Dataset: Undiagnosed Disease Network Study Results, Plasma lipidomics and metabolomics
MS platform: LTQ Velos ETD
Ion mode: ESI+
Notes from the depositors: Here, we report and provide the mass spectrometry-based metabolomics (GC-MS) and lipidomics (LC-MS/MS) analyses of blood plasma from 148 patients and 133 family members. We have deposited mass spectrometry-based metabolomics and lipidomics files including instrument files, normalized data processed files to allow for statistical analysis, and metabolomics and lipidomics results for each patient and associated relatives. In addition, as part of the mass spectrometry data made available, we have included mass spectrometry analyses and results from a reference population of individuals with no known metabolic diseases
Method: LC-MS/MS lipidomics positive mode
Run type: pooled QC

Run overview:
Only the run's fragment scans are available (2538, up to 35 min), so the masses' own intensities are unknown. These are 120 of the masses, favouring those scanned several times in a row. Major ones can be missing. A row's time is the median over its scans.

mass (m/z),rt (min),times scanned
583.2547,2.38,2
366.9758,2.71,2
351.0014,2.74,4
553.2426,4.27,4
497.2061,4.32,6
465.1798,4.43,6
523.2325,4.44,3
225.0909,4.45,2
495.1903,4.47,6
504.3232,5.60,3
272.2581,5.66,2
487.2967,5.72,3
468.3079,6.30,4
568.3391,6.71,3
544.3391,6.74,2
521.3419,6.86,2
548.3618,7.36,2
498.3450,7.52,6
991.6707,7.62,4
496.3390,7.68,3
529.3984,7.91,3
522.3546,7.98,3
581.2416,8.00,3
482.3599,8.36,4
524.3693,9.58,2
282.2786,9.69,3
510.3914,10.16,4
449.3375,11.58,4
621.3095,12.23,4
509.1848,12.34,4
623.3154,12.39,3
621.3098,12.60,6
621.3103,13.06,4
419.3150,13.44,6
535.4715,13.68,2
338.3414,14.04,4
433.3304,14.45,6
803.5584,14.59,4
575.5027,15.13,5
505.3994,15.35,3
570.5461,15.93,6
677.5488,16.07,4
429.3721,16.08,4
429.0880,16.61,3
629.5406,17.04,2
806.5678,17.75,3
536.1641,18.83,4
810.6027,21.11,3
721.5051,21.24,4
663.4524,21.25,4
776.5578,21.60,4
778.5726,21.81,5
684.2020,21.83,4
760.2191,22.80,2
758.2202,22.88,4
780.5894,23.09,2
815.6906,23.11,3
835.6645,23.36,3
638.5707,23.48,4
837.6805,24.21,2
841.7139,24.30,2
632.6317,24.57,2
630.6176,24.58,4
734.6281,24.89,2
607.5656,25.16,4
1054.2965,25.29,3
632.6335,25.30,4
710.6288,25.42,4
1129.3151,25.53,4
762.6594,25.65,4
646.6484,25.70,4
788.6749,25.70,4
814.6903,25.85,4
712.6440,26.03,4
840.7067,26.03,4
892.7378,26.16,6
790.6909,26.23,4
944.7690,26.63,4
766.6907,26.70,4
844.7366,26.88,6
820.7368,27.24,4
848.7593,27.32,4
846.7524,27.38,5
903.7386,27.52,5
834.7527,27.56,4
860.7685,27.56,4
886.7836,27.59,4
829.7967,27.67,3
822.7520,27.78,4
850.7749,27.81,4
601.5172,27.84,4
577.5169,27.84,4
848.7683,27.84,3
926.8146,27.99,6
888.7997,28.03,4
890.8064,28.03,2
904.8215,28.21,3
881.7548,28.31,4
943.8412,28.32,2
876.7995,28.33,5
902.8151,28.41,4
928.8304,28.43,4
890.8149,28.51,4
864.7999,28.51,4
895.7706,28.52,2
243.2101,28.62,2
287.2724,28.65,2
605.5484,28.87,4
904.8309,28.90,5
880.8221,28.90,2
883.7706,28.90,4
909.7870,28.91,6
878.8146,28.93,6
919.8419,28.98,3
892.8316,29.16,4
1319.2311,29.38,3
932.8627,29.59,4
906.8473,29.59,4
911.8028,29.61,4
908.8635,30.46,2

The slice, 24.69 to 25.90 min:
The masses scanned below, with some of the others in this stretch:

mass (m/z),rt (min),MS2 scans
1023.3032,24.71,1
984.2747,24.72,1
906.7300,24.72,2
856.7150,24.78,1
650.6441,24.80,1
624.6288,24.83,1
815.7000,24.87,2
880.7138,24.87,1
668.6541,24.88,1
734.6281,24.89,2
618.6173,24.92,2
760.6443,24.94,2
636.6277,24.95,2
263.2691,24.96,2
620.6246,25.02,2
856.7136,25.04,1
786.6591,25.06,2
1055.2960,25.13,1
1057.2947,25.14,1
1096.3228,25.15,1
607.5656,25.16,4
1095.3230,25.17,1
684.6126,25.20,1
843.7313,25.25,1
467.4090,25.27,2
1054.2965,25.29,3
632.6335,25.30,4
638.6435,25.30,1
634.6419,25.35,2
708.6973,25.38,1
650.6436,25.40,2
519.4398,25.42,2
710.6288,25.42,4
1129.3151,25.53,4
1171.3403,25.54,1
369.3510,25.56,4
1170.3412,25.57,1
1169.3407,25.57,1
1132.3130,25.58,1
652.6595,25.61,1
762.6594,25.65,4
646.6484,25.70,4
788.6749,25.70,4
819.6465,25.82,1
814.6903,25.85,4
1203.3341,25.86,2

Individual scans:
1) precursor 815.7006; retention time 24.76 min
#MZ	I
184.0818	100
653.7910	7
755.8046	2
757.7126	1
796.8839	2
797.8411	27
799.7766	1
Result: Ion formula probably C47H96N2O6P+. This scan alone may not settle the call.

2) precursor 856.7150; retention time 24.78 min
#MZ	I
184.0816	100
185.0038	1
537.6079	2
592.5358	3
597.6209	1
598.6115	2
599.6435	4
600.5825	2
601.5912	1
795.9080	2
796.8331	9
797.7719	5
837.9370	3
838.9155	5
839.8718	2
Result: Ion formula probably C50H99NO7P+. This scan alone may not settle the call.

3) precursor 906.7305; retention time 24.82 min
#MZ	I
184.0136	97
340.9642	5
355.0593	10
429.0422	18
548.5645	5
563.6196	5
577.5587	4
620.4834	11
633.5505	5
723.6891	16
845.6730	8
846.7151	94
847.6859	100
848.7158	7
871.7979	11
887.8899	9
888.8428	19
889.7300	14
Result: Ion formula probably C54H101NO7P+. This scan alone may not settle the call.

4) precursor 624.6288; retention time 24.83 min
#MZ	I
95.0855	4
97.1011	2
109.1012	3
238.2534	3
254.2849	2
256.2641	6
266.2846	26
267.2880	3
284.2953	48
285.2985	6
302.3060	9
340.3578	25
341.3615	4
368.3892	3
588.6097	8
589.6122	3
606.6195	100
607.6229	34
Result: C40H81NO3, seen as [M+H]+: Cer 40:0;O2. Only the total of carbons and double bonds is known. (ceramide).
Assigned peaks: m/z 606.6195 C40H80NO2+ | m/z 588.6097 C40H78NO+ | m/z 368.3892 C24H50NO+ | m/z 340.3578 C22H46NO+ | m/z 302.3060 C18H40NO2+ | m/z 284.2953 C18H38NO+ | m/z 266.2846 C18H36N+ | m/z 256.2641 C16H34NO+ | m/z 254.2849 C17H36N+ | m/z 238.2534 C16H32N+ | m/z 109.1012 C8H13+ | m/z 97.1011 C7H13+ | m/z 95.0855 C7H11+

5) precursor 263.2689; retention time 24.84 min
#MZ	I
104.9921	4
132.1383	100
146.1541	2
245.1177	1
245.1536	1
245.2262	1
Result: Ion formula probably C14H35N2O2+. Estimated probability 0.74.
Assigned peaks: m/z 132.1383 C7H18NO+

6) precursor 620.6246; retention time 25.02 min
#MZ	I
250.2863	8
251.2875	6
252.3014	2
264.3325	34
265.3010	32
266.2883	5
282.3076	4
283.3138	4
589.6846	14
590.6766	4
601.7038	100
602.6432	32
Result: Reads as inorganic or metal-containing ion. This scan alone may not settle the call. Estimated probability 0.78.

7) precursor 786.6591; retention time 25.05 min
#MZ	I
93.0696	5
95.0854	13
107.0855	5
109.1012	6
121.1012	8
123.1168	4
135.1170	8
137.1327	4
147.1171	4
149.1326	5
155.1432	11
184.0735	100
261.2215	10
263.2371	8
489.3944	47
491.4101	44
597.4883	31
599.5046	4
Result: Lipid: TG 46:5 (C49H84O6, [M+NH4]+). Sum composition; the individual chains are not resolved.
Assigned peaks: m/z 597.4883 C39H65O4+ | m/z 491.4101 C31H55O4+ | m/z 489.3944 C31H53O4+ | m/z 263.2371 C18H31O+ | m/z 261.2215 C18H29O+ | m/z 155.1432 C10H19O+ | m/z 149.1326 C11H17+ | m/z 137.1327 C10H17+ | m/z 135.1170 C10H15+ | m/z 121.1012 C9H13+ | m/z 109.1012 C8H13+ | m/z 107.0855 C8H11+ | m/z 95.0854 C7H11+ | m/z 93.0696 C7H9+

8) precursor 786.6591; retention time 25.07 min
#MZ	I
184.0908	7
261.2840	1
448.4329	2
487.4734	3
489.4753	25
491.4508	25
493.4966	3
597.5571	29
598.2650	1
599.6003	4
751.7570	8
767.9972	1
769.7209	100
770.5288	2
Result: Composition C49H88NO6+; not identified further. This scan alone may not settle the call. Some main peaks are unassigned, so the spectrum may be mixed.

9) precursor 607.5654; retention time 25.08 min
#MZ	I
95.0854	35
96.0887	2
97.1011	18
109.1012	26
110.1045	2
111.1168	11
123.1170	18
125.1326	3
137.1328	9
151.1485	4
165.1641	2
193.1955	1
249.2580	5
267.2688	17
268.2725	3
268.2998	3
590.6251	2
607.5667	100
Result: Composition C39H75O4+; not identified further. Estimated probability 1.00. Class: Glycerolipids.
Assigned peaks: m/z 607.5667 C39H75O4+ (precursor) | m/z 267.2688 C18H35O+ | m/z 249.2580 C18H33+ | m/z 193.1955 C14H25+ | m/z 165.1641 C12H21+ | m/z 151.1485 C11H19+ | m/z 137.1328 C10H17+ | m/z 125.1326 C9H17+ | m/z 123.1170 C9H15+ | m/z 111.1168 C8H15+ | m/z 109.1012 C8H13+ | m/z 97.1011 C7H13+ | m/z 95.0854 C7H11+

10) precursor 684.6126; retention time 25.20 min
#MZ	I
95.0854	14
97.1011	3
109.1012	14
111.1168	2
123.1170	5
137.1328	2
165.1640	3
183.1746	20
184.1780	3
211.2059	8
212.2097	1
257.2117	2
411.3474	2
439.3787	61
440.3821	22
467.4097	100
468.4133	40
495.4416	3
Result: triacylglycerol; TG 38:0; C41H78O6; [M+NH4]+.
Assigned peaks: m/z 467.4097 C29H55O4+ | m/z 439.3787 C27H51O4+ | m/z 211.2059 C14H27O+ | m/z 183.1746 C12H23O+ | m/z 123.1170 C9H15+ | m/z 109.1012 C8H13+ | m/z 95.0854 C7H11+

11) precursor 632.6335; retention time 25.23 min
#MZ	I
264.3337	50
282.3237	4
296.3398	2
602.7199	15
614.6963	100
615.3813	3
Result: Ion formula probably C42H82NO2+. This scan alone may not settle the call. Some main peaks are unassigned, so the spectrum may be mixed.

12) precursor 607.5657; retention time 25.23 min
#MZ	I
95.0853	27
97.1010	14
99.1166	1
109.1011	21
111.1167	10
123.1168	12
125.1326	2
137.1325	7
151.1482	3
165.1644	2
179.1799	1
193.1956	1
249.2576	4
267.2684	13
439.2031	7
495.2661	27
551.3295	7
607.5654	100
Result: C39H75O4+; most likely C39H76O5 as [M+H-H2O]+. No structure assigned. Estimated probability 0.76. Class: Glycerolipids.
Assigned peaks: m/z 607.5654 C39H75O4+ (precursor) | m/z 267.2684 C18H35O+ | m/z 249.2576 C18H33+ | m/z 165.1644 C12H21+ | m/z 151.1482 C11H19+ | m/z 137.1325 C10H17+ | m/z 125.1326 C9H17+ | m/z 123.1168 C9H15+ | m/z 111.1167 C8H15+ | m/z 109.1011 C8H13+ | m/z 97.1010 C7H13+ | m/z 95.0853 C7H11+

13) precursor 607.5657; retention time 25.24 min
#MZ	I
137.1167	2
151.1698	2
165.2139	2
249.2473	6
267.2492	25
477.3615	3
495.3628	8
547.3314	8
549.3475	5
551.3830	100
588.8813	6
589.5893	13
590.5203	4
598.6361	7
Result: Composition C39H75O4+; not identified further. This scan alone may not settle the call.

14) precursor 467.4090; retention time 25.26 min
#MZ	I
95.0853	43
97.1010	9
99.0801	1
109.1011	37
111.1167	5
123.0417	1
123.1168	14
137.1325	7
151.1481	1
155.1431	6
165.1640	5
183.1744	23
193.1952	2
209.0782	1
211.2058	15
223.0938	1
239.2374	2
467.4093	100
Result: Ion formula probably C29H55O4+. Estimated probability 0.66. Class: Glycerolipids.
Assigned peaks: m/z 467.4093 C29H55O4+ (precursor) | m/z 239.2374 C16H31O+ | m/z 211.2058 C14H27O+ | m/z 193.1952 C14H25+ | m/z 183.1744 C12H23O+ | m/z 165.1640 C12H21+ | m/z 155.1431 C10H19O+ | m/z 137.1325 C10H17+ | m/z 123.1168 C9H15+ | m/z 111.1167 C8H15+ | m/z 109.1011 C8H13+ | m/z 97.1010 C7H13+ | m/z 95.0853 C7H11+

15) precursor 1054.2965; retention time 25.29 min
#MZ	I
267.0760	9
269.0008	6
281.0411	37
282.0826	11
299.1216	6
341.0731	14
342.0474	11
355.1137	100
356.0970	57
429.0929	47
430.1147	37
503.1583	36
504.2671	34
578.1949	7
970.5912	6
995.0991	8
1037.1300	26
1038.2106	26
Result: Reads as siloxane background ion. This scan alone may not settle the call. Estimated probability 0.93.

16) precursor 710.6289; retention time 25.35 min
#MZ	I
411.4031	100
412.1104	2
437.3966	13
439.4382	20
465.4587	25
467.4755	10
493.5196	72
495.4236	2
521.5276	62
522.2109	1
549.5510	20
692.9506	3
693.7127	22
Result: Composition C43H84NO6+; not identified further. This scan alone may not settle the call.

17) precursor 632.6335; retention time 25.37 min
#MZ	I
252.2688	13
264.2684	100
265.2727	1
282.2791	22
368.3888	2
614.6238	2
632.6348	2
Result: The fragments point to ceramide: Cer 18:1;O2/24:0, C42H83NO3, [M+H-H2O]+.
Assigned peaks: m/z 632.6348 C42H82NO2+ (precursor) | m/z 282.2791 C18H36NO+ | m/z 264.2684 C18H34N+ | m/z 252.2688 C17H34N+

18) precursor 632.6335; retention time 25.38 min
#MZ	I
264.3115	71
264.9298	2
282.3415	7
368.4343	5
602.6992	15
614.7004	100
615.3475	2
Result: Reads as inorganic or metal-containing ion. Estimated probability 0.80.

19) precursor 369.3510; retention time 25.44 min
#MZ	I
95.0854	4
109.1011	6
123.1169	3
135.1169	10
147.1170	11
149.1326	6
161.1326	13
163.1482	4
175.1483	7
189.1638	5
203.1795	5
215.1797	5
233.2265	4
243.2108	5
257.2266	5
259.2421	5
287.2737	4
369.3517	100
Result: Composition C27H45+; not identified further. Estimated probability 1.00. Class: Steroids and steroid derivatives.
Assigned peaks: m/z 369.3517 C27H45+ (precursor) | m/z 287.2737 C21H35+ | m/z 259.2421 C19H31+ | m/z 257.2266 C19H29+ | m/z 243.2108 C18H27+ | m/z 233.2265 C17H29+ | m/z 215.1797 C16H23+ | m/z 203.1795 C15H23+ | m/z 189.1638 C14H21+ | m/z 175.1483 C13H19+ | m/z 163.1482 C12H19+ | m/z 161.1326 C12H17+ | m/z 149.1326 C11H17+ | m/z 147.1170 C11H15+ | m/z 135.1169 C10H15+ | m/z 123.1169 C9H15+ | m/z 109.1011 C8H13+ | m/z 95.0854 C7H11+

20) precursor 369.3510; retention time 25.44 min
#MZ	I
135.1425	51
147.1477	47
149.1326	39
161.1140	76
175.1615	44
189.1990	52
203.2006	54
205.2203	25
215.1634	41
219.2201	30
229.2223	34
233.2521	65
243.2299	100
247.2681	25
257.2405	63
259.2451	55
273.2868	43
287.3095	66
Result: Composition C27H45+; not identified further. This scan alone may not settle the call. Some main peaks are unassigned, so the spectrum may be mixed.

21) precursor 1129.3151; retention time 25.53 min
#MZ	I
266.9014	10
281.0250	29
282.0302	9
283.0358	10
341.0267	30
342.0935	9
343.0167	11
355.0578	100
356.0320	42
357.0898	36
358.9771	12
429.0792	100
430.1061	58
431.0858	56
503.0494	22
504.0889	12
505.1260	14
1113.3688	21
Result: Reads as siloxane background ion. This scan alone may not settle the call. Estimated probability 0.93.

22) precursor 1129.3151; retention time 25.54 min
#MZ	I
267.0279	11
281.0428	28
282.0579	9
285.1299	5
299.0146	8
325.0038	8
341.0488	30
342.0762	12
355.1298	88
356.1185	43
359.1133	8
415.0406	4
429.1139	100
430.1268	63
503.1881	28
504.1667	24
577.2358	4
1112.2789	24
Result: Reads as siloxane background ion. This scan alone may not settle the call. Estimated probability 0.93.

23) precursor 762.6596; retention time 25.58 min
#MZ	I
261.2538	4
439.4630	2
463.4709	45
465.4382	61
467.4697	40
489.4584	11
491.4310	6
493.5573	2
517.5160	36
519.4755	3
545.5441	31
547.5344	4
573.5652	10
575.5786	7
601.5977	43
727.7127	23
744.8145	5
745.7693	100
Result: Ion formula probably C47H88NO6+. This scan alone may not settle the call.

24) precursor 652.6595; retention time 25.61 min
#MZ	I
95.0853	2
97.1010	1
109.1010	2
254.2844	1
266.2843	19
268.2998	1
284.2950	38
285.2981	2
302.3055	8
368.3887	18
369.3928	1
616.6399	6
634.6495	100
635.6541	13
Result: C42H85NO3, seen as [M+H]+: Cer 42:0;O2. (ceramide).
Assigned peaks: m/z 634.6495 C42H84NO2+ | m/z 616.6399 C42H82NO+ | m/z 368.3887 C24H50NO+ | m/z 302.3055 C18H40NO2+ | m/z 284.2950 C18H38NO+ | m/z 268.2998 C18H38N+ | m/z 266.2843 C18H36N+ | m/z 254.2844 C17H36N+ | m/z 109.1010 C8H13+ | m/z 97.1010 C7H13+ | m/z 95.0853 C7H11+

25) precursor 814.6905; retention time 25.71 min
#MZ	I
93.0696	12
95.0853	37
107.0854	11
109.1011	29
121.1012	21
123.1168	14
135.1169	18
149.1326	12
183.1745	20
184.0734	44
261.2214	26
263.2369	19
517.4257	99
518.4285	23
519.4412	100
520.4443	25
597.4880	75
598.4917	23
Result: Lipid: TG 48:5 (C51H88O6, [M+NH4]+). Sum composition; the individual chains are not resolved.
Assigned peaks: m/z 597.4880 C39H65O4+ | m/z 519.4412 C33H59O4+ | m/z 517.4257 C33H57O4+ | m/z 263.2369 C18H31O+ | m/z 261.2214 C18H29O+ | m/z 183.1745 C12H23O+ | m/z 149.1326 C11H17+ | m/z 135.1169 C10H15+ | m/z 123.1168 C9H15+ | m/z 121.1012 C9H13+ | m/z 109.1011 C8H13+ | m/z 107.0854 C8H11+ | m/z 95.0853 C7H11+ | m/z 93.0696 C7H9+

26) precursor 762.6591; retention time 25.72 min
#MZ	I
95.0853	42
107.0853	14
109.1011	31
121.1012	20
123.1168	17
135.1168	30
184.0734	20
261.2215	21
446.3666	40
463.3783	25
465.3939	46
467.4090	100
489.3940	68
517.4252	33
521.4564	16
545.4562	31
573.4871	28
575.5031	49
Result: Level 3: TG 44:3 | C47H84O6 | [M+NH4]+.
Assigned peaks: m/z 575.5031 C37H67O4+ | m/z 573.4871 C37H65O4+ | m/z 545.4562 C35H61O4+ | m/z 521.4564 C33H61O4+ | m/z 517.4252 C33H57O4+ | m/z 489.3940 C31H53O4+ | m/z 467.4090 C29H55O4+ | m/z 465.3939 C29H53O4+ | m/z 463.3783 C29H51O4+ | m/z 261.2215 C18H29O+ | m/z 135.1168 C10H15+ | m/z 123.1168 C9H15+ | m/z 121.1012 C9H13+ | m/z 109.1011 C8H13+ | m/z 107.0853 C8H11+ | m/z 95.0853 C7H11+

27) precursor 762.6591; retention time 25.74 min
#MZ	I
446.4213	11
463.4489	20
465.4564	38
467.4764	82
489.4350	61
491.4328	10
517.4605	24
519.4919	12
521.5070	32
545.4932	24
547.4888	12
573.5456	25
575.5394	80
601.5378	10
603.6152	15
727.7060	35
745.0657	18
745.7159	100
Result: Composition C47H88NO6+; not identified further. This scan alone may not settle the call.

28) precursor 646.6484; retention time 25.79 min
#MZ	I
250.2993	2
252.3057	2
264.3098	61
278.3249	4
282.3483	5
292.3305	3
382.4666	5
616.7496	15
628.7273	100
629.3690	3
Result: Composition C43H84NO2+; not identified further. This scan alone may not settle the call. Some main peaks are unassigned, so the spectrum may be mixed.

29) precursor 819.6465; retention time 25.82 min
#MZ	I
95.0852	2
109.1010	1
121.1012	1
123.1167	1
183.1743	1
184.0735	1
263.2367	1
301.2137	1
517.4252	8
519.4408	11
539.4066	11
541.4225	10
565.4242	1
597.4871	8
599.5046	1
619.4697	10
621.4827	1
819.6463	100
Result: Comes out with scan 25, and together they fit one molecule, C51H88O6, as [M+NH4]+ there and [M+Na]+ here. So this ion is probably C51H88NaO6+.
Assigned peaks: m/z 819.6463 C51H88NaO6+ (precursor) | m/z 621.4827 C39H66NaO4+ | m/z 619.4697 C39H64NaO4+ | m/z 599.5046 C39H67O4+ | m/z 539.4066 C33H56NaO4+ | m/z 519.4408 C33H59O4+ | m/z 517.4252 C33H57O4+ | m/z 301.2137 C18H30NaO2+ | m/z 263.2367 C18H31O+ | m/z 183.1743 C12H23O+ | m/z 123.1167 C9H15+ | m/z 121.1012 C9H13+ | m/z 109.1010 C8H13+ | m/z 95.0852 C7H11+

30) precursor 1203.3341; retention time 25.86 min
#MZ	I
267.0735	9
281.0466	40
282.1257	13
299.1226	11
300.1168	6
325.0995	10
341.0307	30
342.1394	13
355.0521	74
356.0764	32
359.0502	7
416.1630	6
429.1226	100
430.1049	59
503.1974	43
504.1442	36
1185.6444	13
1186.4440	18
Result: Reads as siloxane background ion. This scan alone may not settle the call. Estimated probability 0.93.

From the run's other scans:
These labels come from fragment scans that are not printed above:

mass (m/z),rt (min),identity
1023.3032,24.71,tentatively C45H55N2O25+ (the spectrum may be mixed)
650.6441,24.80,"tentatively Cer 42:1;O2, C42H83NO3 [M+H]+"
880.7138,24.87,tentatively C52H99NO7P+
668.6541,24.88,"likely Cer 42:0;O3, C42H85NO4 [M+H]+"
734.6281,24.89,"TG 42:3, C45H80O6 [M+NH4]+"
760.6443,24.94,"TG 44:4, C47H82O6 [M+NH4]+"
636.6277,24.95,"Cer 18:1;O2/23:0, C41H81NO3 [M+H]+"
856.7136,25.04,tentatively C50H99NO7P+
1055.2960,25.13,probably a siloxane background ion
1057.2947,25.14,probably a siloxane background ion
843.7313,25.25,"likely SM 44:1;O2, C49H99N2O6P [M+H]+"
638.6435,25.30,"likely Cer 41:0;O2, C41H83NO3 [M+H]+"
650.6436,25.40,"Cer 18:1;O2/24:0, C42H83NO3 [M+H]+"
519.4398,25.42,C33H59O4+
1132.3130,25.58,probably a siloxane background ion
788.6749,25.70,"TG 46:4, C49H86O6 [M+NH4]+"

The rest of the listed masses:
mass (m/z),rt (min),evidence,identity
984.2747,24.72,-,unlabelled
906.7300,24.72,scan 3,tentatively C54H101NO7P+
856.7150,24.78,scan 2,tentatively C50H99NO7P+
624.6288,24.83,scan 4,"putatively Cer 40:0;O2, C40H81NO3 [M+H]+"
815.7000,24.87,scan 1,tentatively C47H96N2O6P+
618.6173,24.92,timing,probably [M+H-H2O]+ of the molecule that gives 636.6277 (Cer 18:1;O2/23:0)
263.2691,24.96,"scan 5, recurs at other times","tentatively C14H35N2O2+ (perhaps background, or a peak's tail)"
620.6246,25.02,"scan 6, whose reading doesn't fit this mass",unlabelled
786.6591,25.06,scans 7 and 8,"TG 46:5, C49H84O6 [M+NH4]+"
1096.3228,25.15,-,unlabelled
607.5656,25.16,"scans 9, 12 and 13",probably C39H76O5 [M+H-H2O]+
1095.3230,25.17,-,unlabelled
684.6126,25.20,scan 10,"TG 38:0, C41H78O6 [M+NH4]+"
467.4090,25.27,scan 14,tentatively C29H55O4+
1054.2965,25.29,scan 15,probably a siloxane background ion
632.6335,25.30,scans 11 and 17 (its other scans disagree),"Cer 18:1;O2/24:0, C42H83NO3 [M+H-H2O]+"
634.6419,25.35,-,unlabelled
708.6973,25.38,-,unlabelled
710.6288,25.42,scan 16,probably C43H84NO6+
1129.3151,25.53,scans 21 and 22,probably a siloxane background ion
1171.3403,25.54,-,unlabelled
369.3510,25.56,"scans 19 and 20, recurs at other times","C27H45+ (perhaps background, or a peak's tail)"
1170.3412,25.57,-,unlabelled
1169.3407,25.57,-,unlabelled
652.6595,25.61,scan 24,"putatively Cer 42:0;O2, C42H85NO3 [M+H]+"
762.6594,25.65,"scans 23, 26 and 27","TG 44:3, C47H84O6 [M+NH4]+"
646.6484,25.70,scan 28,probably C43H84NO2+ (the spectrum may be mixed)
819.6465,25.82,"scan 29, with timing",probably [M+Na]+ of the molecule that gives 814.6903 (TG 48:5)
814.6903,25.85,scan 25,"TG 48:5, C51H88O6 [M+NH4]+"
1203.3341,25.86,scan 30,probably a siloxane background ion

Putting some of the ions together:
- At 24.95 min, 2 masses probably come from one molecule, Cer 18:1;O2/23:0 (C41H81NO3): 636.6277 [M+H]+ and 618.6173 [M+H-H2O]+.
- At 25.85 min, 2 masses probably come from one molecule, TG 48:5 (C51H88O6): 814.6903 [M+NH4]+ and 819.6465 [M+Na]+.